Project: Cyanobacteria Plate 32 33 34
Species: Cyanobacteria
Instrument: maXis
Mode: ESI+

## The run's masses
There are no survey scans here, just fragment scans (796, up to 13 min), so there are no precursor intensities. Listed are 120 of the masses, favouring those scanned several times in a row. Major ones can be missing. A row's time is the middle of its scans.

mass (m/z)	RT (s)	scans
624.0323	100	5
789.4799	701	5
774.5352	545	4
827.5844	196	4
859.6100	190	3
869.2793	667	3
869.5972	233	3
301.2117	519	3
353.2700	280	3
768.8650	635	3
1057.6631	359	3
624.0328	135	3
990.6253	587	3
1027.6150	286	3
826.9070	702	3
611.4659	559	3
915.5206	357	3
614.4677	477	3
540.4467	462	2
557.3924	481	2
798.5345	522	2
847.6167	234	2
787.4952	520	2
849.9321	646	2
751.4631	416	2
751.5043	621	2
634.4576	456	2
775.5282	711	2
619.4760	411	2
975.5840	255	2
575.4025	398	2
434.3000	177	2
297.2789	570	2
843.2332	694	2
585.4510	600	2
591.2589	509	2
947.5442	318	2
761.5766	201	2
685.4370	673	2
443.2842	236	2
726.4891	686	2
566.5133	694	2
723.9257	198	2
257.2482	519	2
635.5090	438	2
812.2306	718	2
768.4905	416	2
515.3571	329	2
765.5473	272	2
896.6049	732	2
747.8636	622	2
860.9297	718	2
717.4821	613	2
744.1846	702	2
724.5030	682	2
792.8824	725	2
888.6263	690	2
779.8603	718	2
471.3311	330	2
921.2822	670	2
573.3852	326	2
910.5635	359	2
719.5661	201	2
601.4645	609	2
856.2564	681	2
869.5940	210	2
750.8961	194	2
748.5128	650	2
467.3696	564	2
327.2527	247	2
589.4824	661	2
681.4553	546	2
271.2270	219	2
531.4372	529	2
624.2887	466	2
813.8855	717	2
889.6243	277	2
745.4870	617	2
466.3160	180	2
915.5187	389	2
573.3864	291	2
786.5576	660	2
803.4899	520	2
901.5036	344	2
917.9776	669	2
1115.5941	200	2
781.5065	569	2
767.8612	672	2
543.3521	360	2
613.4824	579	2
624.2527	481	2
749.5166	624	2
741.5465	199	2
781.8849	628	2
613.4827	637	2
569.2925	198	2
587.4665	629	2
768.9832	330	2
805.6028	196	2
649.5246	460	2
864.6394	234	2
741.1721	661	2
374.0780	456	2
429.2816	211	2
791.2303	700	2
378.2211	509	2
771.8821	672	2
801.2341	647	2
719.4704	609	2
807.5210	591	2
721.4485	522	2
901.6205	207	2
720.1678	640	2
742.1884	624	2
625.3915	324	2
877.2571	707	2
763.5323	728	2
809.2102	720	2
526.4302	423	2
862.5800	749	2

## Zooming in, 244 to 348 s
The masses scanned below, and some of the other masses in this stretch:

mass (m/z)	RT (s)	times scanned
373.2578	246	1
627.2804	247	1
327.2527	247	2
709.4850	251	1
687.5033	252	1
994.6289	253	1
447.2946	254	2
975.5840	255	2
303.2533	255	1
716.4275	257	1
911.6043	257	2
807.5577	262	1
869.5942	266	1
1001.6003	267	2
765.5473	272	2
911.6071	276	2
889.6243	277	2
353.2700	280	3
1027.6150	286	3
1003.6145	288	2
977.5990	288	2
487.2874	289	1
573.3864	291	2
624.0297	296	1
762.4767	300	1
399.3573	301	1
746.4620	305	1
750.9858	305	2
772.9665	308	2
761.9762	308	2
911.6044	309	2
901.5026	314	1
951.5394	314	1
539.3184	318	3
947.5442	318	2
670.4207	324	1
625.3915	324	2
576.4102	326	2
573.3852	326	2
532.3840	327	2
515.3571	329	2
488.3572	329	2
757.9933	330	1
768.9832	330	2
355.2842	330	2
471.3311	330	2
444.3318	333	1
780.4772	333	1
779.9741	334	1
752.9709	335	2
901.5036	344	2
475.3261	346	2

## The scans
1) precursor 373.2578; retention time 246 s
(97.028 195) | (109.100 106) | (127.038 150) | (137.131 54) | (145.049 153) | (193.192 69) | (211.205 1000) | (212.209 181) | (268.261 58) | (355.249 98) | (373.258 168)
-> Composition C20H37O6+; not identified further. Estimated probability 0.94.
Peak assignments: m/z 97.028 C5H5O2+ | m/z 109.100 C8H13+ | m/z 127.038 C6H7O3+ | m/z 145.049 C6H9O4+ | m/z 211.205 C14H27O+ | m/z 355.249 C20H35O5+ loss of H2O | m/z 373.258 precursor

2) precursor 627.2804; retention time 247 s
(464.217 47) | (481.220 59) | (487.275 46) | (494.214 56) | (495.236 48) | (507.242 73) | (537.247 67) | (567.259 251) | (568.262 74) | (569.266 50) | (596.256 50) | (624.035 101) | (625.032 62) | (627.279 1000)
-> Precursor loses C2H4O2 to 567.259, C5H8O4 to 495.236, C6H10O4 to 481.220.

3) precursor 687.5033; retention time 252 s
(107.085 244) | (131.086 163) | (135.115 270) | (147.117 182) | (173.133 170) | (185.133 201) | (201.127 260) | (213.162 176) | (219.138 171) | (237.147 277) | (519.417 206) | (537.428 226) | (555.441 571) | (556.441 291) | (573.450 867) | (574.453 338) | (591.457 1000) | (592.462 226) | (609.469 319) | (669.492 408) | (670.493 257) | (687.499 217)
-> Precursor loses H2O to 669.492. By mass alone: 173.133 C13H17+, 147.117 C11H15+, 131.086 C10H11+.

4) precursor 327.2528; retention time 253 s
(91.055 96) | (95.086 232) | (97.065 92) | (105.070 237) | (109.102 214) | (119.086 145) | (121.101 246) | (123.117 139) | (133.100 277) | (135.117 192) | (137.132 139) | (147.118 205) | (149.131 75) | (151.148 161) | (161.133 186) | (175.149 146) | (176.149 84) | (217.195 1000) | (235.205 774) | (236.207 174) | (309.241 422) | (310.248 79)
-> Composition C19H35O4+; not identified further. Estimated probability 1.00.
Peak assignments: m/z 91.055 C7H7+ | m/z 95.086 C7H11+ | m/z 97.065 C6H9O+ | m/z 105.070 C8H9+ | m/z 109.102 C8H13+ | m/z 119.086 C9H11+ | m/z 121.101 C9H13+ | m/z 123.117 C9H15+ | m/z 133.100 C10H13+ | m/z 135.117 C10H15+ | m/z 137.132 C10H17+ | m/z 147.118 C11H15+ | m/z 151.148 C11H19+ | m/z 161.133 C12H17+ | m/z 175.149 C13H19+ | m/z 217.195 C16H25+ | m/z 235.205 C16H27O+ loss of C3H8O3 | m/z 309.241 C19H33O3+ loss of H2O

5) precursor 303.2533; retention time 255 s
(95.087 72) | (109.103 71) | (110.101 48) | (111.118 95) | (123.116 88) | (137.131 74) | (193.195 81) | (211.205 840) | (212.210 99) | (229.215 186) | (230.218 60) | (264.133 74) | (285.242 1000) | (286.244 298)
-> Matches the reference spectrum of MG 14:0: C17H34O4, ion [M+H]+. The spectrum gives chain length, not branching or attachment site.
Peak assignments: m/z 111.118 C8H15+ | m/z 123.116 C9H15+ | m/z 137.131 C10H17+ | m/z 193.195 C14H25+ | m/z 211.205 C14H27O+ loss of C3H8O3 | m/z 229.215 C14H29O2+ loss of C3H6O2 | m/z 285.242 C17H33O3+ loss of H2O

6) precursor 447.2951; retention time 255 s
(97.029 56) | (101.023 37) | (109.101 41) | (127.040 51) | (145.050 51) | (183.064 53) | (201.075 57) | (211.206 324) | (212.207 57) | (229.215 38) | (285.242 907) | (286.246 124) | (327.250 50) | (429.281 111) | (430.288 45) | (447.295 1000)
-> Tentatively the lipid MGMG 14:0 (C23H44O9, [M+H-H2O]+). Estimated probability 0.57.
Peak assignments: m/z 97.029 C5H5O2+ | m/z 101.023 C4H5O3+ | m/z 109.101 C8H13+ | m/z 127.040 C6H7O3+ | m/z 145.050 C6H9O4+ | m/z 183.064 C9H11O4+ | m/z 201.075 C9H13O5+ | m/z 211.206 C14H27O+ | m/z 229.215 C14H29O2+ | m/z 285.242 C17H33O3+ | m/z 447.295 precursor

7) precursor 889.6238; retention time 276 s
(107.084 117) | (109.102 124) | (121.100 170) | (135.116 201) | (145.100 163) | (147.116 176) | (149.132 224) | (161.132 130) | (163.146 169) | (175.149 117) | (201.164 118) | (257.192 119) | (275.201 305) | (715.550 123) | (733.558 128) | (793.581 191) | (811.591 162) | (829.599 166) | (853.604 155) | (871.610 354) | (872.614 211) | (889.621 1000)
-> Precursor loses H2O to 871.610, 2 H2O to 853.604, C2H4O2 to 829.599. By mass alone: 161.132 C12H17+, 149.132 C11H17+, 147.116 C11H15+, 135.116 C10H15+, 109.102 C8H13+.

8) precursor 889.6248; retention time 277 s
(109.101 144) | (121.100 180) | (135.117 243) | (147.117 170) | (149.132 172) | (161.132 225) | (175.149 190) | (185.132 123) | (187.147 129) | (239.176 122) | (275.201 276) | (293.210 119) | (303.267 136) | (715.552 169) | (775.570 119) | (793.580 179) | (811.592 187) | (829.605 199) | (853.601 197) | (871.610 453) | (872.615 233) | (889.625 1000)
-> Precursor loses H2O to 871.610, 2 H2O to 853.601, C2H4O2 to 829.605. By mass alone: 161.132 C12H17+, 149.132 C11H17+, 147.117 C11H15+, 135.117 C10H15+, 121.100 C9H13+, 109.101 C8H13+.

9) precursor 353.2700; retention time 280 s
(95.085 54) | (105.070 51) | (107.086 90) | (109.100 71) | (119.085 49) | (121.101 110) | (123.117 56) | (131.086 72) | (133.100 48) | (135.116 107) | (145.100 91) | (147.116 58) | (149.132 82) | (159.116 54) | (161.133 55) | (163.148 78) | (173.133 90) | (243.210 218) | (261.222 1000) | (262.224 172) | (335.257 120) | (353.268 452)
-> Composition C21H37O4+; not identified further. Estimated probability 1.00. Likely class: Fatty Acyls.
Peak assignments: m/z 95.085 C7H11+ | m/z 105.070 C8H9+ | m/z 107.086 C8H11+ | m/z 109.100 C8H13+ | m/z 119.085 C9H11+ | m/z 121.101 C9H13+ | m/z 123.117 C9H15+ | m/z 131.086 C10H11+ | m/z 133.100 C10H13+ | m/z 135.116 C10H15+ | m/z 145.100 C11H13+ | m/z 147.116 C11H15+ | m/z 149.132 C11H17+ | m/z 159.116 C12H15+ | m/z 161.133 C12H17+ | m/z 163.148 C12H19+ | m/z 173.133 C13H17+ | m/z 243.210 C18H27+ | m/z 261.222 C18H29O+ loss of C3H8O3 | m/z 335.257 C21H35O3+ loss of H2O | m/z 353.268 precursor

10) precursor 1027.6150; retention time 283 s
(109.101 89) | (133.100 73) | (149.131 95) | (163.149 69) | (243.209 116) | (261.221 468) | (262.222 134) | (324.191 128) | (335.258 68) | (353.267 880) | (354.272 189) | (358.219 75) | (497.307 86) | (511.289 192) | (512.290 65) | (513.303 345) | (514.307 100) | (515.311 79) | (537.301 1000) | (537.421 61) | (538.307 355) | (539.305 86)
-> By mass alone: 163.149 C12H19+, 109.101 C8H13+.

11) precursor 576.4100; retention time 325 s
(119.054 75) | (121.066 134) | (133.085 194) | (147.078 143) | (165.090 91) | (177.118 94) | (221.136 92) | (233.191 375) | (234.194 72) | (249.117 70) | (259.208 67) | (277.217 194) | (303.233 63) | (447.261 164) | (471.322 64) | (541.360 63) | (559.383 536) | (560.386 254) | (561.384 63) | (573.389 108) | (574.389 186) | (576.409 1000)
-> [M+NH4]+ of C30H54O9, probably Anapoe-X-114, CC(C)(C)CC(C)(C)c1ccc(OCCOCCOCCOCCOCCOCCOCCOCCO)cc1. Estimated probability 0.72.
Peak assignments: m/z 121.066 C8H9O+ | m/z 133.085 C6H13O3+ from *CCOCCOCCO | m/z 165.090 C10H13O2+ | m/z 233.191 C16H25O+ from *CCOc1ccc(C(C)(C)CC(C)(C)C)cc1 | m/z 277.217 C18H29O2+ from *CCOCCOc1ccc(C(C)(C)CC(C)(C)C)cc1 | m/z 303.233 C20H31O2+ | m/z 447.261 C22H39O9+ from *c1ccc(OCCOCCOCCOCCOCCOCCOCCOCCO)cc1 | m/z 559.383 C30H55O9+ loss of NH3 | m/z 576.409 precursor
Chance of each structure for C30H54O9 [M+NH4]+: Anapoe-X-114, CC(C)(C)CC(C)(C)c1ccc(OCCOCCOCCOCCOCCOCCOCCOCCO)cc1: 0.72 | CCCCCCCCc1ccc(OCCOCCOCCOCCOCCOCCOCCOCCO)cc1: 0.04 | something else: 0.24

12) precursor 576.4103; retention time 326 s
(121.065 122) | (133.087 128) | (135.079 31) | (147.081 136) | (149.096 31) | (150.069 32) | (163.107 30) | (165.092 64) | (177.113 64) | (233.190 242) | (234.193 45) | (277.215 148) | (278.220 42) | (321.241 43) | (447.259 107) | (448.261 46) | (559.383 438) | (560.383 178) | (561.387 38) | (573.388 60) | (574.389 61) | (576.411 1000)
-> [M+NH4]+ of C30H54O9, probably Anapoe-X-114, CC(C)(C)CC(C)(C)c1ccc(OCCOCCOCCOCCOCCOCCOCCOCCO)cc1. Estimated probability 0.72.
Peak assignments: m/z 121.065 C8H9O+ | m/z 133.087 C6H13O3+ from *CCOCCOCCO | m/z 135.079 C9H11O+ | m/z 147.081 C10H11O+ | m/z 149.096 C10H13O+ | m/z 233.190 C16H25O+ from *CCOc1ccc(C(C)(C)CC(C)(C)C)cc1 | m/z 277.215 C18H29O2+ from *CCOCCOc1ccc(C(C)(C)CC(C)(C)C)cc1 | m/z 447.259 C22H39O9+ from *c1ccc(OCCOCCOCCOCCOCCOCCOCCOCCO)cc1 | m/z 559.383 C30H55O9+ loss of NH3 | m/z 576.411 precursor
Chance of each structure for C30H54O9 [M+NH4]+: Anapoe-X-114, CC(C)(C)CC(C)(C)c1ccc(OCCOCCOCCOCCOCCOCCOCCOCCO)cc1: 0.72 | CCCCCCCCc1ccc(OCCOCCOCCOCCOCCOCCOCCOCCO)cc1: 0.04 | something else: 0.24

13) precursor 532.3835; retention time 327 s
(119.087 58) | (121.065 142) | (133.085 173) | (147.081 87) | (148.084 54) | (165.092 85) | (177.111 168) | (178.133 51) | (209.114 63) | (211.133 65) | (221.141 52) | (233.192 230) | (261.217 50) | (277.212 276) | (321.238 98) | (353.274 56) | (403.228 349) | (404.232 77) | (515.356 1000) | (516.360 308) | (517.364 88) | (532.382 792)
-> Tentative composition C28H54NO8+. Another ion of the same compound would help confirm this.

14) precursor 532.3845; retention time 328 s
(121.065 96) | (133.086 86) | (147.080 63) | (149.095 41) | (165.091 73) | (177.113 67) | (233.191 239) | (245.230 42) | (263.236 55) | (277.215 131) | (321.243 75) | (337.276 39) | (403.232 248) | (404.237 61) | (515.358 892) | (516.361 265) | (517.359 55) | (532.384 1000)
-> [M+NH4]+ of C28H50O8, probably CC(C)(C)CC(C)(C)c1ccc(OCCOCCOCCOCCOCCOCCOCCO)cc1. Estimated probability 0.75. Likely class: Benzene and substituted derivatives.
Peak assignments: m/z 121.065 C8H9O+ | m/z 147.080 C10H11O+ | m/z 149.095 C10H13O+ | m/z 165.091 C10H13O2+ | m/z 233.191 C16H25O+ from *CCOc1ccc(C(C)(C)CC(C)(C)C)cc1 | m/z 263.236 C18H31O+ | m/z 277.215 C18H29O2+ from *CCOCCOc1ccc(C(C)(C)CC(C)(C)C)cc1 | m/z 403.232 C20H35O8+ from *c1ccc(OCCOCCOCCOCCOCCOCCOCCO)cc1 | m/z 515.358 C28H51O8+ loss of NH3 | m/z 532.384 precursor
Chance of each structure for C28H50O8 [M+NH4]+: CC(C)(C)CC(C)(C)c1ccc(OCCOCCOCCOCCOCCOCCOCCO)cc1: 0.75 | CCCCCC(C)(C)c1ccc(OCCOCCOCCOCCOCCOCCOCCO)cc1: 0.04 | something else: 0.21

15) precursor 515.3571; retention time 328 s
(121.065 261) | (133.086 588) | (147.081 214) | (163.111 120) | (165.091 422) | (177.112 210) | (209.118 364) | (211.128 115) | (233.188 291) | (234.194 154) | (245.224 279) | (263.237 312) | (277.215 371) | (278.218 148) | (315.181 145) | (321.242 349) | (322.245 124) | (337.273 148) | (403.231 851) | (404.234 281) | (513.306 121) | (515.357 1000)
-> Comes out with scan 14, and the two masses fit one molecule, C28H50O8, as [M+NH4]+ there and [M+H]+ here. [M+H]+ of C28H50O8; best candidate, uncertain: CC(C)(C)CC(C)(C)c1ccc(OCCOCCOCCOCCOCCOCCOCCO)cc1. Estimated probability 0.59.
Peak assignments: m/z 121.065 C8H9O+ | m/z 147.081 C10H11O+ | m/z 163.111 C11H15O+ | m/z 165.091 C10H13O2+ | m/z 209.118 C12H17O3+ | m/z 233.188 C16H25O+ | m/z 263.237 C18H31O+ | m/z 277.215 C18H29O2+ | m/z 315.181 C16H27O6+ | m/z 321.242 C20H33O3+ | m/z 337.273 C21H37O3+ | m/z 403.231 C20H35O8+ | m/z 515.357 precursor
Chance of each structure for C28H50O8 [M+H]+: CC(C)(C)CC(C)(C)c1ccc(OCCOCCOCCOCCOCCOCCOCCO)cc1: 0.59 | something else: 0.41

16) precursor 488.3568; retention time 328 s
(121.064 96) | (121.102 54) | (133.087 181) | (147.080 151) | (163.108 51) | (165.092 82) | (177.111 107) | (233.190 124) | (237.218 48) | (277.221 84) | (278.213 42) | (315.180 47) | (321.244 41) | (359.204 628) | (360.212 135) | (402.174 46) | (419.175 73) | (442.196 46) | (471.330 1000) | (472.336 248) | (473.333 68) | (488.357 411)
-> [M+NH4]+ of C26H46O7, probably CC(C)(C)CC(C)(C)c1ccc(OCCOCCOCCOCCOCCOCCO)cc1. Estimated probability 0.75.
Peak assignments: m/z 121.064 C8H9O+ | m/z 147.080 C10H11O+ | m/z 165.092 C10H13O2+ | m/z 233.190 C16H25O+ from *CCOc1ccc(C(C)(C)CC(C)(C)C)cc1 | m/z 315.180 C16H27O6+ | m/z 359.204 C18H31O7+ from *c1ccc(OCCOCCOCCOCCOCCOCCO)cc1 | m/z 471.330 C26H47O7+ loss of NH3 | m/z 488.357 precursor
Chance of each structure for C26H46O7 [M+NH4]+: CC(C)(C)CC(C)(C)c1ccc(OCCOCCOCCOCCOCCOCCO)cc1: 0.75 | something else: 0.25

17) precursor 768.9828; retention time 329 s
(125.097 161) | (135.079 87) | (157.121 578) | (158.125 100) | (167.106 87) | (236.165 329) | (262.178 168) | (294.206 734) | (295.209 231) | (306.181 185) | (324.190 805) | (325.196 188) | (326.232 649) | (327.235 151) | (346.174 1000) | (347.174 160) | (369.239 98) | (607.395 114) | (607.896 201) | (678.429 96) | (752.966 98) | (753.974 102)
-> By mass alone: 125.097 C8H13O+.

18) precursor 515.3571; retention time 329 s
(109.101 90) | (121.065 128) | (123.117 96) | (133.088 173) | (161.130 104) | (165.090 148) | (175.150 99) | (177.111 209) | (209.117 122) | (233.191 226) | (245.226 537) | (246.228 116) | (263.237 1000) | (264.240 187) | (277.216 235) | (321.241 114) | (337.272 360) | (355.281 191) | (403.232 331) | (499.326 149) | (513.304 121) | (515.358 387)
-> Appears at about the same time as scan 14, and together they fit one molecule, C28H50O8, as [M+NH4]+ there and [M+H]+ here. [M+H]+ of C28H50O8; best candidate, uncertain: CC(C)(C)CC(C)(C)c1ccc(OCCOCCOCCOCCOCCOCCOCCO)cc1. Estimated probability 0.58. Likely class: Benzene and substituted derivatives. This scan alone may not settle the call.
Peak assignments: m/z 109.101 C8H13+ | m/z 121.065 C8H9O+ | m/z 123.117 C9H15+ | m/z 165.090 C10H13O2+ | m/z 209.117 C12H17O3+ | m/z 233.191 C16H25O+ | m/z 245.226 C18H29+ | m/z 263.237 C18H31O+ | m/z 277.216 C18H29O2+ | m/z 321.241 C20H33O3+ | m/z 337.272 C21H37O3+ | m/z 403.232 C20H35O8+ | m/z 499.326 C27H47O8+ loss of CH4 | m/z 515.358 precursor
Chance of each structure for C28H50O8 [M+H]+: CC(C)(C)CC(C)(C)c1ccc(OCCOCCOCCOCCOCCOCCOCCO)cc1: 0.58 | something else: 0.42

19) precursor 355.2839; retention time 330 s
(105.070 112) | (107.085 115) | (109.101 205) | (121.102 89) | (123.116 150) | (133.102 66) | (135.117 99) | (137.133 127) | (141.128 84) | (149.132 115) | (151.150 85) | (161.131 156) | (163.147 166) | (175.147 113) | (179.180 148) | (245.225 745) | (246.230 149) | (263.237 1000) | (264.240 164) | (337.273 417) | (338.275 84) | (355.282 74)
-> Composition C21H39O4+; not identified further. Estimated probability 1.00.
Peak assignments: m/z 105.070 C8H9+ | m/z 107.085 C8H11+ | m/z 109.101 C8H13+ | m/z 121.102 C9H13+ | m/z 123.116 C9H15+ | m/z 133.102 C10H13+ | m/z 135.117 C10H15+ | m/z 137.133 C10H17+ | m/z 141.128 C9H17O+ | m/z 149.132 C11H17+ | m/z 163.147 C12H19+ | m/z 179.180 C13H23+ | m/z 245.225 C18H29+ | m/z 263.237 C18H31O+ loss of C3H8O3 | m/z 337.273 C21H37O3+ loss of H2O | m/z 355.282 precursor

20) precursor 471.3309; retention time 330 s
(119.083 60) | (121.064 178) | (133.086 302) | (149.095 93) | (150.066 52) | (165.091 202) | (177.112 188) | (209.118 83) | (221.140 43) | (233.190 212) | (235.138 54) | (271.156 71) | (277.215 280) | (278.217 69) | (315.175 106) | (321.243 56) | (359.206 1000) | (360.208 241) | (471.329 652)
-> Appears at about the same time as scan 16, and the two masses fit one molecule, C26H46O7, as [M+NH4]+ there and [M+H]+ here. [M+H]+ of C26H46O7; best candidate, uncertain: CC(C)(C)CC(C)(C)c1ccc(OCCOCCOCCOCCOCCOCCO)cc1. Estimated probability 0.60.
Peak assignments: m/z 121.064 C8H9O+ | m/z 149.095 C10H13O+ | m/z 165.091 C10H13O2+ | m/z 209.118 C12H17O3+ | m/z 233.190 C16H25O+ | m/z 277.215 C18H29O2+ | m/z 321.243 C20H33O3+ | m/z 359.206 C18H31O7+ | m/z 471.329 precursor
Chance of each structure for C26H46O7 [M+H]+: CC(C)(C)CC(C)(C)c1ccc(OCCOCCOCCOCCOCCOCCO)cc1: 0.60 | something else: 0.40

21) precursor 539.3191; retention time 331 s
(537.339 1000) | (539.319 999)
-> Composition C27H48NaO9+; not identified further. Another ion of the same compound would help confirm this.

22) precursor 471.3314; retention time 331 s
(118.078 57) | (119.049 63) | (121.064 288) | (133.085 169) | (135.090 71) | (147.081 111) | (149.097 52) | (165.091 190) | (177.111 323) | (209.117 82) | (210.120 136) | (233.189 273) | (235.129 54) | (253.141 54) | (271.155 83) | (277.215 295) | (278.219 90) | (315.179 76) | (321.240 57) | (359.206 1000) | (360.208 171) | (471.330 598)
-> Elutes with scan 16, and the two masses fit one molecule, C26H46O7, as [M+NH4]+ there and [M+H]+ here. [M+H]+ of C26H46O7; best candidate, uncertain: CC(C)(C)CC(C)(C)c1ccc(OCCOCCOCCOCCOCCOCCO)cc1. Estimated probability 0.59.
Peak assignments: m/z 119.049 C8H7O+ | m/z 121.064 C8H9O+ | m/z 147.081 C10H11O+ | m/z 165.091 C10H13O2+ | m/z 209.117 C12H17O3+ | m/z 233.189 C16H25O+ | m/z 271.155 C14H23O5+ | m/z 277.215 C18H29O2+ | m/z 315.179 C16H27O6+ | m/z 359.206 C18H31O7+ | m/z 471.330 precursor
Chance of each structure for C26H46O7 [M+H]+: CC(C)(C)CC(C)(C)c1ccc(OCCOCCOCCOCCOCCOCCO)cc1: 0.59 | something else: 0.41

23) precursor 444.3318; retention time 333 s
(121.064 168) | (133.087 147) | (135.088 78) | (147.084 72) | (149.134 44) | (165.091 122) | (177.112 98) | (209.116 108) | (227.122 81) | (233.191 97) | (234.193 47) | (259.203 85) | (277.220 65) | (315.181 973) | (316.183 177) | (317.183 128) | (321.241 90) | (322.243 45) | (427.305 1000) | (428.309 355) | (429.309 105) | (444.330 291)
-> [M+NH4]+ of C24H42O6, probably CC(C)(C)CC(C)(C)c1ccc(OCCOCCOCCOCCOCCO)cc1. Estimated probability 0.74. Likely class: Benzene and substituted derivatives.
Peak assignments: m/z 121.064 C8H9O+ | m/z 165.091 C10H13O2+ | m/z 209.116 C12H17O3+ | m/z 233.191 C16H25O+ from *CCOc1ccc(C(C)(C)CC(C)(C)C)cc1 | m/z 315.181 C16H27O6+ from *c1ccc(OCCOCCOCCOCCOCCO)cc1 | m/z 427.305 C24H43O6+ loss of NH3 | m/z 444.330 precursor
Chance of each structure for C24H42O6 [M+NH4]+: CC(C)(C)CC(C)(C)c1ccc(OCCOCCOCCOCCOCCO)cc1: 0.74 | CCCCCC(C)(C)c1ccc(OCCOCCOCCOCCOCCO)cc1: 0.05 | something else: 0.21

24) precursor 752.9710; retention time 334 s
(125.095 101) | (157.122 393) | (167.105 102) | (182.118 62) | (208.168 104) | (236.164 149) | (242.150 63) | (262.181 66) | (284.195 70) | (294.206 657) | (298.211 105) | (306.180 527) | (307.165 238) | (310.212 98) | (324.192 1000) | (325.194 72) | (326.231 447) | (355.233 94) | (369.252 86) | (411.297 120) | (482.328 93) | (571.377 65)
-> No confident match or formula.

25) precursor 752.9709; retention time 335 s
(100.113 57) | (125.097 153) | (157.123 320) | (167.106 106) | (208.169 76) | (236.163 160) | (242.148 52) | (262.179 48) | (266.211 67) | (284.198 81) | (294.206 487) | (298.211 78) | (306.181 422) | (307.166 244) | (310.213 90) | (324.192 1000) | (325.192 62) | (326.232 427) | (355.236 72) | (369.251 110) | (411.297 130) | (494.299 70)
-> By mass alone: 157.123 C9H17O2+, 125.097 C8H13O+.

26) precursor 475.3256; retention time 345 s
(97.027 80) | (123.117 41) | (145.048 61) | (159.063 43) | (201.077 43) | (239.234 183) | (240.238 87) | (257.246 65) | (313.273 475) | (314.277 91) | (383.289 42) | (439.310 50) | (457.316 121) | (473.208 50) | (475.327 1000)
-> Precursor loses H2O to 457.316, C6H10O5 to 313.273. By mass alone: 123.117 C9H15+.

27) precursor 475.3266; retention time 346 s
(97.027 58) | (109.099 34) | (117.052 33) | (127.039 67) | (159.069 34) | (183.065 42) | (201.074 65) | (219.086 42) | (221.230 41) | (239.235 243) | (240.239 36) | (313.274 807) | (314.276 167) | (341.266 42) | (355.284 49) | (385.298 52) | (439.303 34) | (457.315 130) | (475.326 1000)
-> Precursor loses H2O to 457.315, C6H10O5 to 313.274. Formula candidates: C24H44N4NaO4+, score 0.09.

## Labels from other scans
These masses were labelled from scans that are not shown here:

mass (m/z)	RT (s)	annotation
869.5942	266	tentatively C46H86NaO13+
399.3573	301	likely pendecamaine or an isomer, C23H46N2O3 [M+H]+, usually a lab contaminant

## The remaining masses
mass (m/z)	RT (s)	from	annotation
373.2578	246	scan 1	C20H37O6+
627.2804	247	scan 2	unassigned
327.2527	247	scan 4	C19H35O4+
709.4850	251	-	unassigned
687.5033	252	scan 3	unassigned
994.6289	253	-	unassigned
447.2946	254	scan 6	tentatively MGMG 14:0, C23H44O9 [M+H-H2O]+
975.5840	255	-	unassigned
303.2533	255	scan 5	putatively MG 14:0, C17H34O4 [M+H]+
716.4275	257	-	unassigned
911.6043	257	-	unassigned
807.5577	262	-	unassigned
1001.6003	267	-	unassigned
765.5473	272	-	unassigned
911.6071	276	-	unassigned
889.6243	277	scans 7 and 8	unassigned
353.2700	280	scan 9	C21H37O4+
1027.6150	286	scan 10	unassigned
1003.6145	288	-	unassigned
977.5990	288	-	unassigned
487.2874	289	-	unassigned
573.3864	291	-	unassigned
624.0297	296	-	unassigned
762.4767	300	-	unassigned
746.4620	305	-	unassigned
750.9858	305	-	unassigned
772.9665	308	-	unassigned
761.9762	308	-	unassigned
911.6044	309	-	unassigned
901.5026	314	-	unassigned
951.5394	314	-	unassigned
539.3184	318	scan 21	probably C27H48NaO9+
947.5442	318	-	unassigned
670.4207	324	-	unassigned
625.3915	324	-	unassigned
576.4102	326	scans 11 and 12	likely Anapoe-X-114, C30H54O9 [M+NH4]+, usually a lab contaminant
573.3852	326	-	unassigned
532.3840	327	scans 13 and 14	likely CC(C)(C)CC(C)(C)c1ccc(OCCOCCOCCOCCOCCOCCOCCO)cc1, C28H50O8 [M+NH4]+, usually a lab contaminant
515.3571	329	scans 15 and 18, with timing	probably [M+H]+ of the molecule that gives 532.3840 (C28H50O8), usually a lab contaminant
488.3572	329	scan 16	likely CC(C)(C)CC(C)(C)c1ccc(OCCOCCOCCOCCOCCOCCO)cc1, C26H46O7 [M+NH4]+, usually a lab contaminant
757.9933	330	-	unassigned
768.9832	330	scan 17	unassigned
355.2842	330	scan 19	C21H39O4+
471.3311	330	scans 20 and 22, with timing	probably [M+H]+ of the molecule that gives 488.3572 (C26H46O7), usually a lab contaminant
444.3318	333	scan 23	likely CC(C)(C)CC(C)(C)c1ccc(OCCOCCOCCOCCOCCO)cc1, C24H42O6 [M+NH4]+, usually a lab contaminant
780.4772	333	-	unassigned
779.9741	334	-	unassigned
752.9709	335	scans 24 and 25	unassigned
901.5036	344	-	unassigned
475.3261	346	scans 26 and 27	unassigned

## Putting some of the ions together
- At 327 s, 2 masses probably come from one molecule, likely CC(C)(C)CC(C)(C)c1ccc(OCCOCCOCCOCCOCCOCCOCCO)cc1 (C28H50O8), usually a lab contaminant: 532.3840 [M+NH4]+ and 515.3571 [M+H]+.
- At 329 s, 2 masses probably come from one molecule, likely CC(C)(C)CC(C)(C)c1ccc(OCCOCCOCCOCCOCCOCCO)cc1 (C26H46O7), usually a lab contaminant: 488.3572 [M+NH4]+ and 471.3311 [M+H]+.